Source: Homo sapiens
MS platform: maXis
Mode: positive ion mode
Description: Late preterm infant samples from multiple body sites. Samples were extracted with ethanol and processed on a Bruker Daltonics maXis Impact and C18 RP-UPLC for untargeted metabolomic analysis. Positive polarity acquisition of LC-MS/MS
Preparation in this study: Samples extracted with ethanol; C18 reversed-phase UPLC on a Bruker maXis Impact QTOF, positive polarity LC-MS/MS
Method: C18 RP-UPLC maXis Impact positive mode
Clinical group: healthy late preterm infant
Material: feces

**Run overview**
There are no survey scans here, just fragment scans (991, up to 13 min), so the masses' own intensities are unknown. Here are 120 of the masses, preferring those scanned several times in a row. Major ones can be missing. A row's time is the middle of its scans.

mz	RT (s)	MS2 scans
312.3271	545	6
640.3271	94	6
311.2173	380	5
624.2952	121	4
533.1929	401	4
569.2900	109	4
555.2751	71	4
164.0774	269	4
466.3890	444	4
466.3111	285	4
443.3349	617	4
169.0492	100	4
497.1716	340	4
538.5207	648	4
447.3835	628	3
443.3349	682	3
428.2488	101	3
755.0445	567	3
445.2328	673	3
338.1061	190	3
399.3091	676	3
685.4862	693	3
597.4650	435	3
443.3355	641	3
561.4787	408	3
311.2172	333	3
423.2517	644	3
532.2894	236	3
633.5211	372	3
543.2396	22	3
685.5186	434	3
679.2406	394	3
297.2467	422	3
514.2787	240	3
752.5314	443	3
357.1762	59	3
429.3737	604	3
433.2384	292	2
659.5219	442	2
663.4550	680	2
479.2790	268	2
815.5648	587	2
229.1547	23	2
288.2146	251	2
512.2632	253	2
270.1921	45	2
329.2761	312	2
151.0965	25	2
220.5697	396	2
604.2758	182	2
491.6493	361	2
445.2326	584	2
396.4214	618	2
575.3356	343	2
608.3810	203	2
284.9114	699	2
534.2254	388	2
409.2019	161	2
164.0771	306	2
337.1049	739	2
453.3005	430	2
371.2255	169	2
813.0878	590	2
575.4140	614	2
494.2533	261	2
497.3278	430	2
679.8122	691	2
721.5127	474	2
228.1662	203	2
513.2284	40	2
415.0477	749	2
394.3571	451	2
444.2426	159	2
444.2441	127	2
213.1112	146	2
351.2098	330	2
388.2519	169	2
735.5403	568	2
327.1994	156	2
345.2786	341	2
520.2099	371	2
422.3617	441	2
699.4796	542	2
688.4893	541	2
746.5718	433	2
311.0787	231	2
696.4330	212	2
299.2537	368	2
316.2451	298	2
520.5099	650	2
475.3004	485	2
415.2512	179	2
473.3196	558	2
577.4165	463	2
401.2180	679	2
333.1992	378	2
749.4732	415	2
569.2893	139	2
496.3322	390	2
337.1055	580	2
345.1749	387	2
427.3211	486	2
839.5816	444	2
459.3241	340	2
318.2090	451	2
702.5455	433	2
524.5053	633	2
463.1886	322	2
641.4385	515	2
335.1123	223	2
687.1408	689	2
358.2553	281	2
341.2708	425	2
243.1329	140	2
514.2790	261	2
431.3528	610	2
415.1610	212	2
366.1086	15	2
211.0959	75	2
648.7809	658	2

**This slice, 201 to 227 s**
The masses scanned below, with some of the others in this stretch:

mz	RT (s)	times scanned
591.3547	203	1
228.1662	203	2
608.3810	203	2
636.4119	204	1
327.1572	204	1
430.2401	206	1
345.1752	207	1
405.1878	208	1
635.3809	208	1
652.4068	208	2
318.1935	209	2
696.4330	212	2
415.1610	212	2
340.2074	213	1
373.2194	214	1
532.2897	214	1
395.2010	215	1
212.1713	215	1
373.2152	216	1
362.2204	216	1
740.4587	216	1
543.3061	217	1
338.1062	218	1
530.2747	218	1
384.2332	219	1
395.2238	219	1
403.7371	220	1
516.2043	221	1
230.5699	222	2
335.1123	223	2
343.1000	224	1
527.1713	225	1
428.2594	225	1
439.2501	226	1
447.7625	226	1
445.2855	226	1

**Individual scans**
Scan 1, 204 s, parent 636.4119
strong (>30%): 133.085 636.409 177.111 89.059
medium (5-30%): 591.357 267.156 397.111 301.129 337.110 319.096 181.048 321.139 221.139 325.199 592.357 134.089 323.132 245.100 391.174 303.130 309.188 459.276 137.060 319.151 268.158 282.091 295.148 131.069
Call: Best ion formula, uncertain: C28H62NO14+. This scan alone may not settle the call. Estimated probability 0.72.
Chance of each structure for C28H58O14 [M+NH4]+:
  CCOCCOCCOCCOCCOCCOCCOCCOCCOCCOCCOCCOCCOCCO: 0.28
  something else: 0.72
Peaks:
  89.059: C4H9O2+
  131.069: C6H11O3+
  133.085: C6H13O3+
  137.060: C8H9O2+
  177.111: C8H17O4+
  181.048: C9H9O4+
  221.139: C10H21O5+
  245.100: C11H17O6+
  267.156: C15H23O4+
  295.148: C23H19+
  301.129: C14H21O7+
  303.130: C10H23O10+
  323.132: C13H23O9+
  325.199: C18H29O5+
  459.276: C20H43O11+
  591.357: C26H55O14+
  592.357: C25H54NO14+
  636.409: C28H62NO14+ (precursor)

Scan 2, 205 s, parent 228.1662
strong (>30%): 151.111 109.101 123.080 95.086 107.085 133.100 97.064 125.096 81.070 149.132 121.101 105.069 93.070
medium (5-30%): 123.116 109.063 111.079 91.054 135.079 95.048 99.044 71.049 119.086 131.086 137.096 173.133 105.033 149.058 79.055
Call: Likely formula C13H22O3 ([M+H]+, ion C13H23O3+). What was isolated is the M+1 isotope of that ion. Estimated probability 0.74.

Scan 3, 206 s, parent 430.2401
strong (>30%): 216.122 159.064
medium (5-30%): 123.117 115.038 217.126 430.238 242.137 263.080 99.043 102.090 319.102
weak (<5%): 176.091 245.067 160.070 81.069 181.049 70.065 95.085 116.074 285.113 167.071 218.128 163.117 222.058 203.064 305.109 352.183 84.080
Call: Likely COC(=O)CCC(=O)OCCN1C(C)(C)CC(OC(=O)CCC(=O)OC)CC1(C)C (C21H35NO8, [M+H]+). Estimated probability 0.76. Class: Carboxylic acids and derivatives.
Chance of each structure for C21H35NO8 [M+H]+:
  COC(=O)CCC(=O)OCCN1C(C)(C)CC(OC(=O)CCC(=O)OC)CC1(C)C: 0.76
  something else: 0.24
Peaks:
  99.043: C5H7O2+
  102.090: C5H12NO+
  115.038: C5H7O3+
  123.117: C9H15+
  159.064: C7H11O4+
  176.091: C7H14NO4+
  216.122: C10H18NO4+
  242.137: C12H20NO4+
  245.067: C10H13O7+
  430.238: C21H36NO8+ (precursor)

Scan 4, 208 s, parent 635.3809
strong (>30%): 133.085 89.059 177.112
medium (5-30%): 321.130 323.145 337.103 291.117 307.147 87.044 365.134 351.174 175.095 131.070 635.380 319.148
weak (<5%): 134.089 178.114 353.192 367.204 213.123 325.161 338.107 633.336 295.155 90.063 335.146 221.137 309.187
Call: Likely HO-PEG14-OH, OCCOCCOCCOCCOCCOCCOCCOCCOCCOCCOCCOCCOCCOCCO (C28H58O15, [M+H]+). Estimated probability 0.79. Class: Organooxygen compounds.
Chance of each structure for C28H58O15 [M+H]+:
  HO-PEG14-OH, OCCOCCOCCOCCOCCOCCOCCOCCOCCOCCOCCOCCOCCOCCO: 0.79
  something else: 0.21
Peaks:
  87.044: C4H7O2+
  89.059: C4H9O2+
  131.070: C6H11O3+
  133.085: C6H13O3+
  175.095: C8H15O4+
  177.112: C8H17O4+
  307.147: C24H19+
  635.380: C28H59O15+ (precursor)

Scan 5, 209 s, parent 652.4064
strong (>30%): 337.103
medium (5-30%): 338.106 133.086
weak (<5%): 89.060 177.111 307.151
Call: Elutes with scan 4, and the two masses fit one molecule, C28H58O15, as [M+H]+ there and [M+NH4]+ here. The ion is then C28H62NO15+.

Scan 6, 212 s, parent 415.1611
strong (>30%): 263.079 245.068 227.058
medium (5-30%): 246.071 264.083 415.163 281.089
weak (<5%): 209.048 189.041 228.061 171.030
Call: Best ion formula, uncertain: C19H27O10+. May be an in-source fragment. Much of the strong signal is not assigned to this ion.

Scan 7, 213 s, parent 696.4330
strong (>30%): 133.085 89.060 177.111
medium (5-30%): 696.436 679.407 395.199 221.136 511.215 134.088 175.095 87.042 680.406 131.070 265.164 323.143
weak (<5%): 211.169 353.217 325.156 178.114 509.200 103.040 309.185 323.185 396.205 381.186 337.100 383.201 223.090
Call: Tentatively HO-PEG15-OH, OCCOCCOCCOCCOCCOCCOCCOCCOCCOCCOCCOCCOCCOCCOCCO (C30H62O16, [M+NH4]+). This scan alone may not settle the call. Estimated probability 0.60.
Chance of each structure for C30H62O16 [M+NH4]+:
  HO-PEG15-OH, OCCOCCOCCOCCOCCOCCOCCOCCOCCOCCOCCOCCOCCOCCOCCO: 0.60
  something else: 0.40
Peaks:
  87.042: C4H7O2+
  89.060: C4H9O2+
  131.070: C6H11O3+
  133.085: C6H13O3+
  175.095: C8H15O4+
  177.111: C8H17O4+
  211.169: C13H23O2+
  221.136: C10H21O5+
  265.164: C12H25O6+
  323.143: C24H19O+
  325.156: C24H21O+
  353.217: C16H33O8+
  679.407: C30H63O16+
  680.406: C29H62NO16+
  696.436: C30H66NO16+ (precursor)

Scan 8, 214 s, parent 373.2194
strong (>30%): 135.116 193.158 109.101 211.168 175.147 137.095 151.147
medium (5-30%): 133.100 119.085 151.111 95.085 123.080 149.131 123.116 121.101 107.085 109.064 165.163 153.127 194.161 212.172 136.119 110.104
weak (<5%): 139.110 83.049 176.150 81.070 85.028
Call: Likely formula C19H32O7 ([M+H]+, ion C19H33O7+). Estimated probability 0.98. Class: Fatty Acyls.
Chance of each structure for C19H32O7 [M+H]+:
  CC1=CC(=O)CC(C)(C)C1CCC(C)OC1OC(CO)C(O)C(O)C1O: 0.12
  something else: 0.88
Peaks:
  81.070: C6H9+
  83.049: C5H7O+
  95.085: C7H11+
  107.085: C8H11+
  109.064: C7H9O+
  109.101: C8H13+
  119.085: C9H11+
  121.101: C9H13+
  123.080: C8H11O+
  123.116: C9H15+
  133.100: C10H13+
  135.116: C10H15+
  137.095: C9H13O+
  139.110: C9H15O+
  149.131: C11H17+
  151.111: C10H15O+
  151.147: C11H19+
  153.127: C10H17O+
  165.163: C12H21+
  175.147: C13H19+
  193.158: C13H21O+
  211.168: C13H23O2+

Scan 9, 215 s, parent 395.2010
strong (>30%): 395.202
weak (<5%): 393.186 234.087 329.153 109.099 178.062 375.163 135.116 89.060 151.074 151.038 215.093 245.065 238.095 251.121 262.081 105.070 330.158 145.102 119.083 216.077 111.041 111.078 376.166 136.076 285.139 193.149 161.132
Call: Elutes with scan 8, and the two masses fit one molecule, C19H32O7, as [M+H]+ there and [M+Na]+ here. That would make the ion C19H32NaO7+.
Peaks:
  89.060: C4H9O2+
  105.070: C8H9+
  111.041: C4H8NaO2+
  135.116: C10H15+
  145.102: C11H13+
  215.093: C10H15O5+
  329.153: C14H26NaO7+
  395.202: C19H32NaO7+ (precursor)

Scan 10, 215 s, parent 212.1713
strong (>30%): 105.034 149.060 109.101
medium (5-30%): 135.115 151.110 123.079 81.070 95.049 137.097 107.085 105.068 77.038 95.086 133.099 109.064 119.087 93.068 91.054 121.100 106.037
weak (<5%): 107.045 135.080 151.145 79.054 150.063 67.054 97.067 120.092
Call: Likely formula C13H22O2 ([M+H]+, ion C13H23O2+). What was isolated is the M+1 isotope of that ion. Estimated probability 0.80.

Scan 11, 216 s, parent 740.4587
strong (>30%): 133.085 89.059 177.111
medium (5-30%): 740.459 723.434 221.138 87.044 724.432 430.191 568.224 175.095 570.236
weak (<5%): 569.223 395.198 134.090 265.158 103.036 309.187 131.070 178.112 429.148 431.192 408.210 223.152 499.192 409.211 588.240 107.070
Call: Tentatively HO-PEG16-OH, OCCOCCOCCOCCOCCOCCOCCOCCOCCOCCOCCOCCOCCOCCOCCOCCO (C32H66O17, [M+NH4]+). This scan alone may not settle the call. Estimated probability 0.55.
Chance of each structure for C32H66O17 [M+NH4]+:
  HO-PEG16-OH, OCCOCCOCCOCCOCCOCCOCCOCCOCCOCCOCCOCCOCCOCCOCCOCCO: 0.55
  something else: 0.45
Peaks:
  87.044: C4H7O2+
  89.059: C4H9O2+
  133.085: C6H13O3+
  175.095: C8H15O4+
  177.111: C8H17O4+
  221.138: C10H21O5+
  265.158: C19H21O+
  395.198: C28H27O2+
  723.434: C32H67O17+
  724.432: C31H66NO17+
  740.459: C32H70NO17+ (precursor)

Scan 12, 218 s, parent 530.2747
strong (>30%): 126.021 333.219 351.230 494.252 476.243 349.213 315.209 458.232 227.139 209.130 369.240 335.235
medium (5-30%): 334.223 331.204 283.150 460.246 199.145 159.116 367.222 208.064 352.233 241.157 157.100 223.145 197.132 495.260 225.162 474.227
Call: Likely formula C26H43NO8S ([M+H]+, ion C26H44NO8S+). Estimated probability 0.90.
Peaks:
  126.021: C2H8NO3S+
  157.100: C12H13+
  159.116: C12H15+
  197.132: C15H17+
  208.064: C7H14NO4S+
  209.130: C16H17+
  225.162: C17H21+
  241.157: C17H21O+
  315.209: C24H27+
  331.204: C24H27O+
  333.219: C24H29O+
  335.235: C24H31O+
  349.213: C24H29O2+
  351.230: C24H31O2+
  369.240: C24H33O3+
  458.232: C26H36NO4S+
  476.243: C26H38NO5S+
  494.252: C26H40NO6S+

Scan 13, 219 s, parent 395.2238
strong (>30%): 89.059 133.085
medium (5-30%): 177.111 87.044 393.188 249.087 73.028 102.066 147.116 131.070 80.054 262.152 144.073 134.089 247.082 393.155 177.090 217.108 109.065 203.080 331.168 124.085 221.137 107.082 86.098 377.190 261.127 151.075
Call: Probably not a sample metabolite as such: magnesium adduct ion, MgC18H33N3O5+. Estimated probability 0.52.

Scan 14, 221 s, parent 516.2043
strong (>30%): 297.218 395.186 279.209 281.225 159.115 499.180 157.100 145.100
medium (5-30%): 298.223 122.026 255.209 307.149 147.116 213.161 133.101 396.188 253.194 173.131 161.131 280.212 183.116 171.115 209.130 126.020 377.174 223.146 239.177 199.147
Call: Best ion formula, uncertain: C24H38NO7S2+. Estimated probability 0.71.
Chance of each structure for C24H37NO7S2 [M+H]+:
  CC(=O)C1C(SCC(N)C(=O)O)CC2C3CC=C4CC(OS(=O)(=O)O)CCC4(C)C3CCC21C (in silico): 0.15
  something else: 0.85
Peaks:
  122.026: C3H8NO2S+
  133.101: C10H13+
  145.100: C11H13+
  147.116: C11H15+
  157.100: C12H13+
  159.115: C12H15+
  161.131: C12H17+
  171.115: C13H15+
  173.131: C13H17+
  183.116: C14H15+
  199.147: C15H19+
  209.130: C16H17+
  223.146: C17H19+
  239.177: C18H23+
  253.194: C19H25+
  255.209: C19H27+
  279.209: C21H27+
  281.225: C21H29+
  297.218: C21H29O+
  307.149: C21H23S+
  377.174: C21H29O4S+
  395.186: C21H31O5S+
  499.180: C24H35O7S2+

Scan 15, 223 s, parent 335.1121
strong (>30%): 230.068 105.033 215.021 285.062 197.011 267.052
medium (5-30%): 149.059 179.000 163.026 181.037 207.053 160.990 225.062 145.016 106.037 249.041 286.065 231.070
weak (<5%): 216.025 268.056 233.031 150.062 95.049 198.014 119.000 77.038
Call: Likely metal adduct ion. Estimated probability 0.52.

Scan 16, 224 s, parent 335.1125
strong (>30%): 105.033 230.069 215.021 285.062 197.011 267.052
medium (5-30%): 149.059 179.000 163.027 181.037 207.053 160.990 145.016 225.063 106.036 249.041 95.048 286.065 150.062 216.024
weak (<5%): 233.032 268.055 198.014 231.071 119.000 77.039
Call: Likely metal adduct ion. Estimated probability 0.66.

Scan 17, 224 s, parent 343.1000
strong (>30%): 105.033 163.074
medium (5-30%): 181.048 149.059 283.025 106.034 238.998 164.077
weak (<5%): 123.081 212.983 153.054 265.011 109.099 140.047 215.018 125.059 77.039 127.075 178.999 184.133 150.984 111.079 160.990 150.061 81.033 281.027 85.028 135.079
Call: Best ion formula, uncertain: C15H19O9+. This scan alone may not settle the call. Estimated probability 0.82.
Chance of each structure for C15H20O10 [M+H-H2O]+:
  COc1cc(C(=O)OCC2OC(O)C(O)C(O)C2O)cc(OC)c1O: 0.39
  Benzoic acid + 1O, 2MeO, O-Hex, COc1cc(C(=O)OC2OC(CO)C(O)C(O)C2O)cc(OC)c1O: 0.06
  something else: 0.55
Peaks:
  105.033: C7H5O+
  123.081: C8H11O+
  149.059: C9H9O2+
  163.074: C10H11O2+
  181.048: C9H9O4+

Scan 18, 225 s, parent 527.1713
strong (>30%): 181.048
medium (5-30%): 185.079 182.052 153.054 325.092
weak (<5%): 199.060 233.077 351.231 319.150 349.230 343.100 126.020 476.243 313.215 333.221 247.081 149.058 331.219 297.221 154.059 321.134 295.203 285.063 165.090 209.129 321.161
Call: Tentatively COc1cc(C(=O)OCC2OC(Oc3cc(OC)c(OC)c(OC)c3)C(O)C(O)C2O)cc(OC)c1O or a related isomer (C24H30O13, [M+H]+). Estimated probability 0.52. Class: Tannins.
Chance of each structure for C24H30O13 [M+H]+:
  COc1cc(C(=O)OCC2OC(Oc3cc(OC)c(OC)c(OC)c3)C(O)C(O)C2O)cc(OC)c1O: 0.12
  COc1cc(OC)c(OC2OC(COC(=O)c3cc(OC)c(O)c(OC)c3)C(O)C(O)C2O)c(OC)c1 (in silico): 0.04
  something else: 0.84
Peaks:
  153.054: C8H9O3+
  181.048: C9H9O4+
  185.079: C9H13O4+
  199.060: C9H11O5+
  319.150: C18H23O5+
  325.092: C15H17O8+
  343.100: C15H19O9+

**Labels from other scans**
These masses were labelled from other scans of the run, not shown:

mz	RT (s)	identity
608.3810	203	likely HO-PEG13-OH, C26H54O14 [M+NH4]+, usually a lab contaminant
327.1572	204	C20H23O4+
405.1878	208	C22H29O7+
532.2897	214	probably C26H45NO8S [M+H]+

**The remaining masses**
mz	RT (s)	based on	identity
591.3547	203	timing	probably [M+H]+ of the molecule that gives 608.3810 (likely HO-PEG13-OH), usually a lab contaminant
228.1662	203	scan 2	perhaps an isotope peak of C13H23O3+
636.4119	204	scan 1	tentatively C28H62NO14+, in a PEG-type series, so probably a contaminant
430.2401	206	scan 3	likely COC(=O)CCC(=O)OCCN1C(C)(C)CC(OC(=O)CCC(=O)OC)CC1(C)C, C21H35NO8 [M+H]+, usually a lab contaminant
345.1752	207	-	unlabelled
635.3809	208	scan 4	likely HO-PEG14-OH, C28H58O15 [M+H]+, usually a lab contaminant
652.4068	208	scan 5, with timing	probably [M+NH4]+ of the molecule that gives 635.3809 (likely HO-PEG14-OH), usually a lab contaminant
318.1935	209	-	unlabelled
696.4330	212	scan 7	tentatively HO-PEG15-OH, C30H62O16 [M+NH4]+, usually a lab contaminant
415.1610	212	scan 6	tentatively C19H27O10+ (the spectrum may be mixed)
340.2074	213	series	probably a PEG-type polymer or detergent, one of a series with steps of C2H4O
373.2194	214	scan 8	probably C19H32O7 [M+H]+
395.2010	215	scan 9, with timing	probably [M+Na]+ of the molecule that gives 373.2194 (C19H32O7)
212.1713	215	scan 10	perhaps an isotope peak of C13H23O2+
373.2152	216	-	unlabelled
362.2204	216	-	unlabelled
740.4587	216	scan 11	tentatively HO-PEG16-OH, C32H66O17 [M+NH4]+, usually a lab contaminant
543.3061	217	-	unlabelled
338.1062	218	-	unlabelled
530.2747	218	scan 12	probably C26H43NO8S [M+H]+
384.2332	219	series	probably a PEG-type polymer or detergent, one of a series with steps of C2H4O
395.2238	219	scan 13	probably a magnesium adduct ion
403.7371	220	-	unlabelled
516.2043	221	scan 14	tentatively C24H38NO7S2+
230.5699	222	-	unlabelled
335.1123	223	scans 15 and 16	probably a metal adduct ion
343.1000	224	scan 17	tentatively C15H19O9+
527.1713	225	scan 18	tentatively COc1cc(C(=O)OCC2OC(Oc3cc(OC)c(OC)c(OC)c3)C(O)C(O)C2O)cc(OC)c1O or an isomer, C24H30O13 [M+H]+
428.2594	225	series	probably a PEG-type polymer or detergent, one of a series with steps of C2H4O
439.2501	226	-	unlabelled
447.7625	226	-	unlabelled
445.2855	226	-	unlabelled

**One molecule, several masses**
- At 203 s, 2 masses probably come from one molecule, likely HO-PEG13-OH (C26H54O14), usually a lab contaminant: 608.3810 [M+NH4]+ and 591.3547 [M+H]+.
- At 208 s, 2 masses probably come from one molecule, likely HO-PEG14-OH (C28H58O15), usually a lab contaminant: 635.3809 [M+H]+ and 652.4068 [M+NH4]+.
- At 214 s, 2 masses probably come from one molecule, C19H32O7: 373.2194 [M+H]+ and 395.2010 [M+Na]+.